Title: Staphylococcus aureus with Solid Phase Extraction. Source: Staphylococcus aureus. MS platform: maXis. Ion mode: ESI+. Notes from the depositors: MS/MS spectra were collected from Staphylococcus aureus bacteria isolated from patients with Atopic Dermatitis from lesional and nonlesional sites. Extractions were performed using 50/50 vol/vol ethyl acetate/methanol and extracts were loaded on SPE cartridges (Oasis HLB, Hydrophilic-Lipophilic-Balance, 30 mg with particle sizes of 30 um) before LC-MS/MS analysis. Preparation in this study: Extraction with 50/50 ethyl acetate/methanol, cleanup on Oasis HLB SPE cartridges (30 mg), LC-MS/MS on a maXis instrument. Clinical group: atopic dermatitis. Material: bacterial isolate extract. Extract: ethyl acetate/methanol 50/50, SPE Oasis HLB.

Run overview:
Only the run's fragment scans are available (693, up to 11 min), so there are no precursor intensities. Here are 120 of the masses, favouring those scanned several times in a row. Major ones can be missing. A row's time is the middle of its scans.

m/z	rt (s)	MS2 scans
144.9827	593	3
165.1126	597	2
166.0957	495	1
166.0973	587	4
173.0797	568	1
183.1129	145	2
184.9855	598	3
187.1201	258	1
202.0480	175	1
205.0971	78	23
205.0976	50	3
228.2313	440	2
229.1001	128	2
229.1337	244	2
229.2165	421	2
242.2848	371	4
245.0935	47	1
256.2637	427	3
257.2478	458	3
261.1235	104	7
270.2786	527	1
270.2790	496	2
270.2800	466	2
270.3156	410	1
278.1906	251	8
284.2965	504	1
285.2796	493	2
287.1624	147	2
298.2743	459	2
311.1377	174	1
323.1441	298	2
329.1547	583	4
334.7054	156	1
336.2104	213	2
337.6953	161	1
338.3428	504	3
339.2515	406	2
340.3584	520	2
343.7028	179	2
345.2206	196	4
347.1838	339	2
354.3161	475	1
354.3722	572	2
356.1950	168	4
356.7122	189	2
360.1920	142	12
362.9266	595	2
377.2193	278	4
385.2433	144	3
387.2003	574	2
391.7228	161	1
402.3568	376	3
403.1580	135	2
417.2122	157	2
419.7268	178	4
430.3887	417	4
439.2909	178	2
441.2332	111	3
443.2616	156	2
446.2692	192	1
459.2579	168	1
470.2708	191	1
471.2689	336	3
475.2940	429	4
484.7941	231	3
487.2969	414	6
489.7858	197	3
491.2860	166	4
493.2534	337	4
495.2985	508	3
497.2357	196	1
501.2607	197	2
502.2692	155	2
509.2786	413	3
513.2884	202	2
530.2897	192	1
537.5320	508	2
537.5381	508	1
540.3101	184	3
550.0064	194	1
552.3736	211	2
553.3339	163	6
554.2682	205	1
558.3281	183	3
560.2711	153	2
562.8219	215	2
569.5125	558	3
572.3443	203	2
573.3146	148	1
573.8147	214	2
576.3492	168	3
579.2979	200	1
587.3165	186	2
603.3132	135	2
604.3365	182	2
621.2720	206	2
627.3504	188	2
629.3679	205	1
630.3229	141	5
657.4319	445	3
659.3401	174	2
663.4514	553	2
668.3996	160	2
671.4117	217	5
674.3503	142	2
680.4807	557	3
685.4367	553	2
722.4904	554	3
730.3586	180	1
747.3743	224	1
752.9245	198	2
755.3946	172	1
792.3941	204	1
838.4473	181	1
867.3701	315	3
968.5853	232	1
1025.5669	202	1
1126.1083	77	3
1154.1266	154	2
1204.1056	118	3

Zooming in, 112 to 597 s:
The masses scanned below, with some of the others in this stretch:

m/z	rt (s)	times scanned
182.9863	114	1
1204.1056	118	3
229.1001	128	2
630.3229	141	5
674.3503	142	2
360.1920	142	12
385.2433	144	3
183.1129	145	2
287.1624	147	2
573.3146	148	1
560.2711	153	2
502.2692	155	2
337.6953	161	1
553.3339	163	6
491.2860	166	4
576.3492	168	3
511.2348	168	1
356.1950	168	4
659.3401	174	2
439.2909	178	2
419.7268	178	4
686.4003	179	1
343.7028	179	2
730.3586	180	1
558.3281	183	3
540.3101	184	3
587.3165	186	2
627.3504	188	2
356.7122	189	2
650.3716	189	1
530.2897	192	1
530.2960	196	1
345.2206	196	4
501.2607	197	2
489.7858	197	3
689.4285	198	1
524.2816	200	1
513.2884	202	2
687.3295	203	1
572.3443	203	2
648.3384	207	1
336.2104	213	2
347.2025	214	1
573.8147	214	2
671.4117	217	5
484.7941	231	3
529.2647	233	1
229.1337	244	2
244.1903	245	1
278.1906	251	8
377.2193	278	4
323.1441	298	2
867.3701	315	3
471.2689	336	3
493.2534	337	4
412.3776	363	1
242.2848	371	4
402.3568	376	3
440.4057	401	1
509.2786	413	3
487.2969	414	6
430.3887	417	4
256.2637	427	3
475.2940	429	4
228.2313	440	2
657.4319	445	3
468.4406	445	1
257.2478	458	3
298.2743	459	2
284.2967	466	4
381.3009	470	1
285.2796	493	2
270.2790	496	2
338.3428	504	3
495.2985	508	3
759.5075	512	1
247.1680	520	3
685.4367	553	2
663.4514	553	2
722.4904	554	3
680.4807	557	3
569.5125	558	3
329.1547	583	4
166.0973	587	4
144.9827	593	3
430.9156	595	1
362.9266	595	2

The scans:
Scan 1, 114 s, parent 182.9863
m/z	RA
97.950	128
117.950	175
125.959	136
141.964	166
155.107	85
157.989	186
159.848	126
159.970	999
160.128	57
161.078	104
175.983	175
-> Likely inorganic or metal-containing ion. A better scan would help confirm this. (p = 0.74)

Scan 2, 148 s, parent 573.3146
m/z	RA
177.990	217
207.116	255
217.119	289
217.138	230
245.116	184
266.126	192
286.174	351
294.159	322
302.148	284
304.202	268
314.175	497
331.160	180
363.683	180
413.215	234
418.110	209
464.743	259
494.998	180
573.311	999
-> Candidate ion formulas, none certain: C31H45N2O8+, score 0.08. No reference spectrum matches.

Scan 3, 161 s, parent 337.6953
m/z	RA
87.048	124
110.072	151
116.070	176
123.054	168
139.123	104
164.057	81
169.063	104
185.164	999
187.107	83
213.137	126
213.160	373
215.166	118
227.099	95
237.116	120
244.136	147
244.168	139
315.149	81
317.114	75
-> Low-mass fragments fit 116.070 C5H10NO2+. No confident formula. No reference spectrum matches.

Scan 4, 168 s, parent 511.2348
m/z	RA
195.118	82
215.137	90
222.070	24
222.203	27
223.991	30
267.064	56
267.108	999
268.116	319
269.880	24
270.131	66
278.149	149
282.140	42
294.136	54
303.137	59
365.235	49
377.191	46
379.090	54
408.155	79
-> Ion formula probably C28H32N4NaO4+. Another ion of the same compound would help confirm this. (p = 0.87).
Peaks: 379.090 C23H16NaO4+; 377.191 C20H26N4NaO2+; 365.235 C22H29N4O+; 282.140 C11H21N3NaO4+; 195.118 C15H15+

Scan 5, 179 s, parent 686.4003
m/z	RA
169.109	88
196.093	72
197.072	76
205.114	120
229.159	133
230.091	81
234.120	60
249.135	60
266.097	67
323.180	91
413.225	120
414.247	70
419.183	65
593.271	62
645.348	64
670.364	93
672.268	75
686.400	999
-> Ion formula probably C33H52N9O7+. This spectrum alone may not be enough to confirm it. (p = 0.56).
Peaks: 686.400 C33H52N9O7+ (precursor); 670.364 C32H48N9O7+ (CH4 lost); 229.159 C16H21O+; 169.109 C7H13N4O+
Possible structures for C33H51N9O7 [M+H]+ (probability): CCC(C)C(NC(=O)C1CCCN1C(=O)C(Cc1ccccc1)NC(=O)C1CCCN1C(=O)CNC(=O)C(N)CCCNC(=N)N)C(=O)O, p=0.25; something else, p=0.75

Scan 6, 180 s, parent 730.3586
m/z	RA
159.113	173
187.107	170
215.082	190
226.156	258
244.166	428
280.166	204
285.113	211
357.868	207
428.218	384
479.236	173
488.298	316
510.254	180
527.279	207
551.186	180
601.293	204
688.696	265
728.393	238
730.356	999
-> C35H52N7O8S+; most likely C35H51N7O8S as [M+H]+. No structure assigned. (p = 0.90). Class: Polypeptides. A better scan would help confirm this.
Peaks: 730.356 C35H52N7O8S+ (precursor); 551.186 C23H31N6O8S+; 187.107 C8H15N2O3+; 159.113 C7H15N2O2+
Possible structures for C35H51N7O8S [M+H]+ (probability): CSCCC(NC(=O)C1CCC(=O)N1)C(=O)N1CCCC1C(=O)NC(Cc1ccccc1)C(=O)N1CCCC1C(=O)NC(CCCCN)C(=O)O (in silico), p=0.18; something else, p=0.82

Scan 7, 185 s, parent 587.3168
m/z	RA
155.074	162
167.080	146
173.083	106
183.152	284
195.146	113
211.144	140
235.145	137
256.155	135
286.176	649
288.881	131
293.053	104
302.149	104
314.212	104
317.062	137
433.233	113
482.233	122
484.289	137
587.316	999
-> C29H43N6O7+; most likely C29H42N6O7 as [M+H]+. No structure assigned. A better scan would help confirm this. (p = 0.90).
Peaks: 587.316 C29H43N6O7+ (precursor); 484.289 C26H38N5O4+; 482.233 C25H32N5O5+; 314.212 C20H28NO2+; 302.149 C16H20N3O3+; 211.144 C11H19N2O2+; 167.080 C8H11N2O2+
Possible structures for C29H42N6O7 [M+H]+ (probability): CC(C)CC(NC(=O)C1CCCN1C(=O)C(Cc1ccccc1)NC(=O)C1CCCN1C(=O)CN)C(=O)NCC(=O)O (in silico), p=0.10; CCC(C)C(NC(=O)C1CCCN1C(=O)C(Cc1ccccc1)NC(=O)C1CCCN1C(=O)CN)C(=O)NCC(=O)O (in silico), p=0.05; something else, p=0.85

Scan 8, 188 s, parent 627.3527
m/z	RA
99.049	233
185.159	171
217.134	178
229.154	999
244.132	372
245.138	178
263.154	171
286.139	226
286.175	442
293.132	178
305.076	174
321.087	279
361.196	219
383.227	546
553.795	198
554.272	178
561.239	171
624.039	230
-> Ion formula probably C32H47N6O7+. A better scan would help confirm this. (p = 0.73).
Peaks: 286.175 C13H24N3O4+; 286.139 C12H20N3O5+; 263.154 C18H19N2+; 244.132 C15H18NO2+; 229.154 C11H21N2O3+; 217.134 C13H17N2O+
Possible structures for C32H46N6O7 [M+H]+ (probability): Isoleucine, L-prolyl-phenylalanyl-prolylglycyl-prolyl-, CCC(C)C(NC(=O)C1CCCN1C(=O)CNC(=O)C1CCCN1C(=O)C(Cc1ccccc1)NC(=O)C1CCCN1)C(=O)O, p=0.24; something else, p=0.76

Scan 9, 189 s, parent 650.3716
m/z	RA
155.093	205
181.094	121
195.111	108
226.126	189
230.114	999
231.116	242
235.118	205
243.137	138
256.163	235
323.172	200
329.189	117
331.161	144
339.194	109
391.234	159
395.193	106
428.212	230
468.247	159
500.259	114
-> Candidate ion formulas, none certain: C31H56NO13+, score 0.16. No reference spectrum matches.

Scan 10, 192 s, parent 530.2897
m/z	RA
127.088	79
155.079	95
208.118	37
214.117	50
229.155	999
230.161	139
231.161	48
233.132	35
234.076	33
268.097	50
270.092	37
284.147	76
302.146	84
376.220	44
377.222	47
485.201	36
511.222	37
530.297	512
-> Tentatively CCC(C)C(NC(=O)C1CCCN1C(=O)CNC(=O)C1CCCN1C(=O)C(N)Cc1ccccc1)C(=O)O or a related isomer (C27H39N5O6, [M+H]+). A better scan would help confirm this. (p = 0.51).
Peaks: 530.297 C27H40N5O6+ (precursor); 377.222 C24H29N2O2+; 268.097 C16H14NO3+; 229.155 C11H21N2O3+; 214.117 C9H16N3O3+; 127.088 C6H11N2O+
Possible structures for C27H39N5O6 [M+H]+ (probability): CCC(C)C(NC(=O)C1CCCN1C(=O)CNC(=O)C1CCCN1C(=O)C(N)Cc1ccccc1)C(=O)O, p=0.29; CC(C)CC(NC(=O)C1CCCN1C(=O)CNC(=O)C1CCCN1C(=O)C(N)Cc1ccccc1)C(=O)O (in silico), p=0.07; CCC(C)C(NC(=O)C1CCCN1C(=O)C(Cc1ccccc1)NC(=O)C1CCCN1C(=O)CN)C(=O)O, p=0.03; something else, p=0.61

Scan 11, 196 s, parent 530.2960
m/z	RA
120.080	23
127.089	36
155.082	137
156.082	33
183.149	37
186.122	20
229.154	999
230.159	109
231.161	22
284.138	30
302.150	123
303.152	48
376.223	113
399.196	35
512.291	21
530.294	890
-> Tentatively CCC(C)C(NC(=O)C1CCCN1C(=O)CNC(=O)C1CCCN1C(=O)C(N)Cc1ccccc1)C(=O)O or a related isomer (C27H39N5O6, [M+H]+). (p = 0.52).
Peaks: 530.294 C27H40N5O6+ (precursor); 302.150 C16H20N3O3+; 229.154 C11H21N2O3+; 155.082 C7H11N2O2+
Possible structures for C27H39N5O6 [M+H]+ (probability): CCC(C)C(NC(=O)C1CCCN1C(=O)CNC(=O)C1CCCN1C(=O)C(N)Cc1ccccc1)C(=O)O, p=0.36; CC(C)CC(NC(=O)C1CCCN1C(=O)CNC(=O)C1CCCN1C(=O)C(N)Cc1ccccc1)C(=O)O (in silico), p=0.08; CCC(C)C(NC(=O)C1CCCN1C(=O)C(Cc1ccccc1)NC(=O)C1CCCN1C(=O)CN)C(=O)O, p=0.04; something else, p=0.52

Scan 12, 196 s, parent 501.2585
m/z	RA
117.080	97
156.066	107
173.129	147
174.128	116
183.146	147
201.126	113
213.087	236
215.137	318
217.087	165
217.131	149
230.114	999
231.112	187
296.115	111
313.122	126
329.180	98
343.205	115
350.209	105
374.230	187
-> No confident formula. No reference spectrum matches.

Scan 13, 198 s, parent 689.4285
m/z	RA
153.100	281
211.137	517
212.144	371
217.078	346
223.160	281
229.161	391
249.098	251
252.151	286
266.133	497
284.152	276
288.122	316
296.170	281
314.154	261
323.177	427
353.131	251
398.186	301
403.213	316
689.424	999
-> C34H57N8O7+; most likely C34H56N8O7 as [M+H]+. No structure assigned. A better scan would help confirm this. (p = 0.85).
Peaks: 689.424 C34H57N8O7+ (precursor); 398.186 C18H28N3O7+; 252.151 C16H18N3+
Possible structures for C34H56N8O7 [M+H]+ (probability): CC(C)CC(NC(=O)C1CCCN1C(=O)C(CC(C)C)NC(=O)C1CCCN1C(=O)C(CC(C)C)NC(=O)C(N)Cc1cnc[nH]1)C(=O)O, p=0.22; something else, p=0.78

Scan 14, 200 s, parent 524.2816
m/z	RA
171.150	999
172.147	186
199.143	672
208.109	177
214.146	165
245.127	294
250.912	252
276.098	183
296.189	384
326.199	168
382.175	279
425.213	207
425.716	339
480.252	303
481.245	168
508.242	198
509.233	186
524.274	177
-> No confident formula. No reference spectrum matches.

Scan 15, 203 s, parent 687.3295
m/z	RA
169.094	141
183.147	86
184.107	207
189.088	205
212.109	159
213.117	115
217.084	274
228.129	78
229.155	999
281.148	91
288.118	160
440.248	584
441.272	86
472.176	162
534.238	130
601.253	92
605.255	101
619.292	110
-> No confident formula. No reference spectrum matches.

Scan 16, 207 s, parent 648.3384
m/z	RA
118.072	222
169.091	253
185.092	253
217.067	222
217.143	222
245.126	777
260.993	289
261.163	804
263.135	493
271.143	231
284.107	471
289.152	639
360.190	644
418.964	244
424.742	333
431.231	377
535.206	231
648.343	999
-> Ion formula probably C35H46N5O7+. A better scan would help confirm this. (p = 0.73).
Peaks: 648.343 C35H46N5O7+ (precursor); 284.107 C20H14NO+; 271.143 C16H19N2O2+; 261.163 C20H21+; 185.092 C8H13N2O3+

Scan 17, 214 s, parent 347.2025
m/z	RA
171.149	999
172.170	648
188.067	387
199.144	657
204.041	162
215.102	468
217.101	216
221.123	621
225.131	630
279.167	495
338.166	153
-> No confident formula. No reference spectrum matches.

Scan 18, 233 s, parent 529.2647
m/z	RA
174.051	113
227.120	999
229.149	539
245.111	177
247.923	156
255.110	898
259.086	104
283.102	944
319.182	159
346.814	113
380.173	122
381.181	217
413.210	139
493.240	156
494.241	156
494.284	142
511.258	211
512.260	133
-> Neutral losses: H2O to 511.258, 2 H2O to 493.240. Candidate ion formulas, none certain: C30H38N2NaO5+, score 0.11. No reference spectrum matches.

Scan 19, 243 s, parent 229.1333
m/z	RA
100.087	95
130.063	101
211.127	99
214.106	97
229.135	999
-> Ion formula probably C14H17N2O+. (p = 0.52).
Peaks: 229.135 C14H17N2O+ (precursor); 130.063 C9H8N+ (C5H9NO lost)
Possible structures for C14H16N2O [M+H]+ (probability): Cc1cc(N)ccc1-c1cc(O)c(N)cc1C (in silico), p=0.10; something else, p=0.90

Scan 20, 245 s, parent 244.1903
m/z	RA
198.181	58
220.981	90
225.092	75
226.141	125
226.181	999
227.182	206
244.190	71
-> C13H26NO3+; most likely C13H25NO3 as [M+H]+. No structure assigned. A better scan would help confirm this. (p = 0.86).
Peaks: 244.190 C13H26NO3+ (precursor); 226.181 C13H24NO2+ (H2O lost)
Possible structures for C13H25NO3 [M+H]+ (probability): N-Undecanoylglycine, CCCCCCCCCCC(=O)NCC(=O)O, p=0.42; something else, p=0.58

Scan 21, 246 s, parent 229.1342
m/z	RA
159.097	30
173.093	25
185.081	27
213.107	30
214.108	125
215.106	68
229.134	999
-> The ion is C14H17N2O+. A better scan would help confirm this.

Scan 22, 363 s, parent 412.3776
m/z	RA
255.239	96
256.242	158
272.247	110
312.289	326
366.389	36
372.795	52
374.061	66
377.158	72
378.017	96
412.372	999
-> Ion formula probably C25H50NO3+. A better scan would help confirm this.

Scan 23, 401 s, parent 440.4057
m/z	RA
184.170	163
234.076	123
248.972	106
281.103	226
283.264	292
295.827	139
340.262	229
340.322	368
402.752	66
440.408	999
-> The ion is C27H54NO3+. A better scan would help confirm this.

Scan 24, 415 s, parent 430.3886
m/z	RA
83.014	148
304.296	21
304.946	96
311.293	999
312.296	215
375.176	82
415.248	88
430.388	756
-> Ion formula probably C25H52NO4+. A better scan would help confirm this. (p = 0.72).
Peaks: 430.388 C25H52NO4+ (precursor); 311.293 C20H39O2+; 83.014 C4H3O2+

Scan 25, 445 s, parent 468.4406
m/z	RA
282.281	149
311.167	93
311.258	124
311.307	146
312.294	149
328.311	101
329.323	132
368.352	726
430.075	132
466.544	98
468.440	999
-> Ion formula probably C29H58NO3+. (p = 0.73).
Peaks: 468.440 C29H58NO3+ (precursor); 368.352 C23H46NO2+; 311.258 C19H35O3+; 282.281 C18H36NO+
Possible structures for C29H57NO3 [M+H]+ (probability): CCCCCCCCCCCCCCCCCC(=O)OCCN1C(C)(C)CC(O)CC1(C)C, p=0.14; CCCCCCCCCCCCCCCCCCOC(=O)CN1C(C)(C)CC(O)CC1(C)C, p=0.04; something else, p=0.82

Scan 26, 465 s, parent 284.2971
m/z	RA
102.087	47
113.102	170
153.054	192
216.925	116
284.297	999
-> Ion formula probably C18H38NO+. A better scan would help confirm this.

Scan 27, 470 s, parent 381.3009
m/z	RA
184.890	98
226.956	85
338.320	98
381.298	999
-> Ion formula probably C21H42NaO4+. Another ion of the same compound would help confirm this.

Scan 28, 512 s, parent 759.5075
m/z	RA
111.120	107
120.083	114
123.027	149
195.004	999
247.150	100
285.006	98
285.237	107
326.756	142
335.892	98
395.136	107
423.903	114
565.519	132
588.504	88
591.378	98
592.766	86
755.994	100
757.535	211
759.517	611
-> Ion formula probably C39H77NaO10P+.
Peaks: 759.517 C39H77NaO10P+ (precursor); 247.150 C12H23O5+; 123.027 C3H7O5+

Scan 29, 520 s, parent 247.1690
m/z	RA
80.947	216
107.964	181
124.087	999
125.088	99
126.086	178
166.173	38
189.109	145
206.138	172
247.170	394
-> Ion formula probably C16H23O2+. A better scan would help confirm this. (p = 0.83)

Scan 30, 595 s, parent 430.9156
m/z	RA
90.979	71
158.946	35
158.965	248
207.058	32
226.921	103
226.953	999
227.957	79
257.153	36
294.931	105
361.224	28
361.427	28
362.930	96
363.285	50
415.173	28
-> Likely salt cluster ion. (p = 0.80)

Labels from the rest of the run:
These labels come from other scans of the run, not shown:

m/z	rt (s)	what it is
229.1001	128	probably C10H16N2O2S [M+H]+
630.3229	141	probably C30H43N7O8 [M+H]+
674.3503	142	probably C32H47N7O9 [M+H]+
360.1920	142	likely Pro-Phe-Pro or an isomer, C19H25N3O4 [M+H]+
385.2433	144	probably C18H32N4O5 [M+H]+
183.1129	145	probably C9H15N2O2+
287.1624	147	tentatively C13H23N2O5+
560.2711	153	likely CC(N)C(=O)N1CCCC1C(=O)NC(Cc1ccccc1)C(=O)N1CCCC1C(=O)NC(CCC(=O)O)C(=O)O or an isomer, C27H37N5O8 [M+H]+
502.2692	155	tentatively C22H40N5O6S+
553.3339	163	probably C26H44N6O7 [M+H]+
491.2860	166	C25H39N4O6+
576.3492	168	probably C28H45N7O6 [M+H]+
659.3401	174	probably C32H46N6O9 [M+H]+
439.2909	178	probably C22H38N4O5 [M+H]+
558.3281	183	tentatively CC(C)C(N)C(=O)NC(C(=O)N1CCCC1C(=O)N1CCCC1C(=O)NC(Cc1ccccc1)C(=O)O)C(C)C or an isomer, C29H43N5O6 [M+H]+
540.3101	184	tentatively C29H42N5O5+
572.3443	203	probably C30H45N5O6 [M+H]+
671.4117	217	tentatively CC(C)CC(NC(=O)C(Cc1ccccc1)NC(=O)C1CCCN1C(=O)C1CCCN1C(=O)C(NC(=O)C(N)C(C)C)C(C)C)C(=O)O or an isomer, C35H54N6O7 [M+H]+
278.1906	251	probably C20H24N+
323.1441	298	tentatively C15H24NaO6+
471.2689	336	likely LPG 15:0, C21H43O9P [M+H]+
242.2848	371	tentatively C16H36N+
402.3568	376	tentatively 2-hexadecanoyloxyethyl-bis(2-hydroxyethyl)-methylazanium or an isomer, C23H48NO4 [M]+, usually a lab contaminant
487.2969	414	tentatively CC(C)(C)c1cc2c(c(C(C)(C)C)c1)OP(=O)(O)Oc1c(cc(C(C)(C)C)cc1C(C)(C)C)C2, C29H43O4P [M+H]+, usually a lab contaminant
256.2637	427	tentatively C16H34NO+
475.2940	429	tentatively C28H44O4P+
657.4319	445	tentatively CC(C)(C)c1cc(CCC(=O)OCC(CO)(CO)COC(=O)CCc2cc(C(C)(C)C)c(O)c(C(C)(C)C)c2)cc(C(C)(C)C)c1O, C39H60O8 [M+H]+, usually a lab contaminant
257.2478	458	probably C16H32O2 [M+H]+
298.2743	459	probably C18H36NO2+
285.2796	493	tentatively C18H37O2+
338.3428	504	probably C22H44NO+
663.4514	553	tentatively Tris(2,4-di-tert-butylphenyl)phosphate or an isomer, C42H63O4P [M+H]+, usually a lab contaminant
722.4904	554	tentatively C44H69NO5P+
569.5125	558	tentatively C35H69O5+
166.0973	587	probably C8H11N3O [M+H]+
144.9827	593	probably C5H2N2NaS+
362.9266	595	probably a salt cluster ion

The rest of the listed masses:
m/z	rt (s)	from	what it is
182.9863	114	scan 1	probably an inorganic or metal-containing ion
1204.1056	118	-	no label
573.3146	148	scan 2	no label
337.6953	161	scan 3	no label
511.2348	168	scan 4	tentatively C28H32N4NaO4+
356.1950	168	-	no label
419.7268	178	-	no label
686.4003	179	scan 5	tentatively C33H52N9O7+
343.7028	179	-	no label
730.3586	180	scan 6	probably C35H51N7O8S [M+H]+
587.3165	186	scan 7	probably C29H42N6O7 [M+H]+
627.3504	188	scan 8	tentatively C32H47N6O7+
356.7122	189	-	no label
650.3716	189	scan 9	no label
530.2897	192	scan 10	tentatively CCC(C)C(NC(=O)C1CCCN1C(=O)CNC(=O)C1CCCN1C(=O)C(N)Cc1ccccc1)C(=O)O or an isomer, C27H39N5O6 [M+H]+
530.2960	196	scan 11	tentatively CCC(C)C(NC(=O)C1CCCN1C(=O)CNC(=O)C1CCCN1C(=O)C(N)Cc1ccccc1)C(=O)O or an isomer, C27H39N5O6 [M+H]+
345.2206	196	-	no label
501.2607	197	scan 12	no label
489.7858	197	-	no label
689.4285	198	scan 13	probably C34H56N8O7 [M+H]+
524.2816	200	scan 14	no label
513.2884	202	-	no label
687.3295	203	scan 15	no label
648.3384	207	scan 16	tentatively C35H46N5O7+
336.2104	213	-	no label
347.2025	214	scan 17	no label
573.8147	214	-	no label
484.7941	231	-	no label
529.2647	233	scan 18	no label
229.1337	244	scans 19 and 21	tentatively C14H17N2O+
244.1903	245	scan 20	probably C13H25NO3 [M+H]+
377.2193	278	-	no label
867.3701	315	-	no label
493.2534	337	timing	probably [M+Na]+ of the molecule that gives 471.2689 (likely LPG 15:0)
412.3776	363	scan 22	tentatively C25H50NO3+
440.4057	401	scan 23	probably C27H54NO3+
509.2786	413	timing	probably [M+Na]+ of the molecule that gives 487.2969 (C29H43O4P), usually a lab contaminant
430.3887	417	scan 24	tentatively C25H52NO4+
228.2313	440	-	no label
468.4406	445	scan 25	tentatively C29H58NO3+
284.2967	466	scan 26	tentatively C18H38NO+
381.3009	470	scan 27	tentatively C21H42NaO4+
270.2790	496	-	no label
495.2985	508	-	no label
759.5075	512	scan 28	tentatively C39H77NaO10P+
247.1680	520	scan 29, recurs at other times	tentatively C16H23O2+ (perhaps background, or a peak's tail)
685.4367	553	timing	probably [M+Na]+ of the molecule that gives 663.4514 (tentatively Tris(2,4-di-tert-butylphenyl)phosphate or an isomer), usually a lab contaminant
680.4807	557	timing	probably [M+NH4]+ of the molecule that gives 663.4514 (tentatively Tris(2,4-di-tert-butylphenyl)phosphate or an isomer), usually a lab contaminant
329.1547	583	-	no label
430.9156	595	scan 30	probably a salt cluster ion

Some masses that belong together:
- At 336 s, 2 masses probably come from one molecule, likely LPG 15:0 (C21H43O9P): 471.2689 [M+H]+ and 493.2534 [M+Na]+.
- At 414 s, 2 masses probably come from one molecule, tentatively CC(C)(C)c1cc2c(c(C(C)(C)C)c1)OP(=O)(O)Oc1c(cc(C(C)(C)C)cc1C(C)(C)C)C2 (C29H43O4P), usually a lab contaminant: 487.2969 [M+H]+ and 509.2786 [M+Na]+.
- At 553 s, 3 masses probably come from one molecule, tentatively Tris(2,4-di-tert-butylphenyl)phosphate or an isomer (C42H63O4P), usually a lab contaminant: 663.4514 [M+H]+, 685.4367 [M+Na]+ and 680.4807 [M+NH4]+.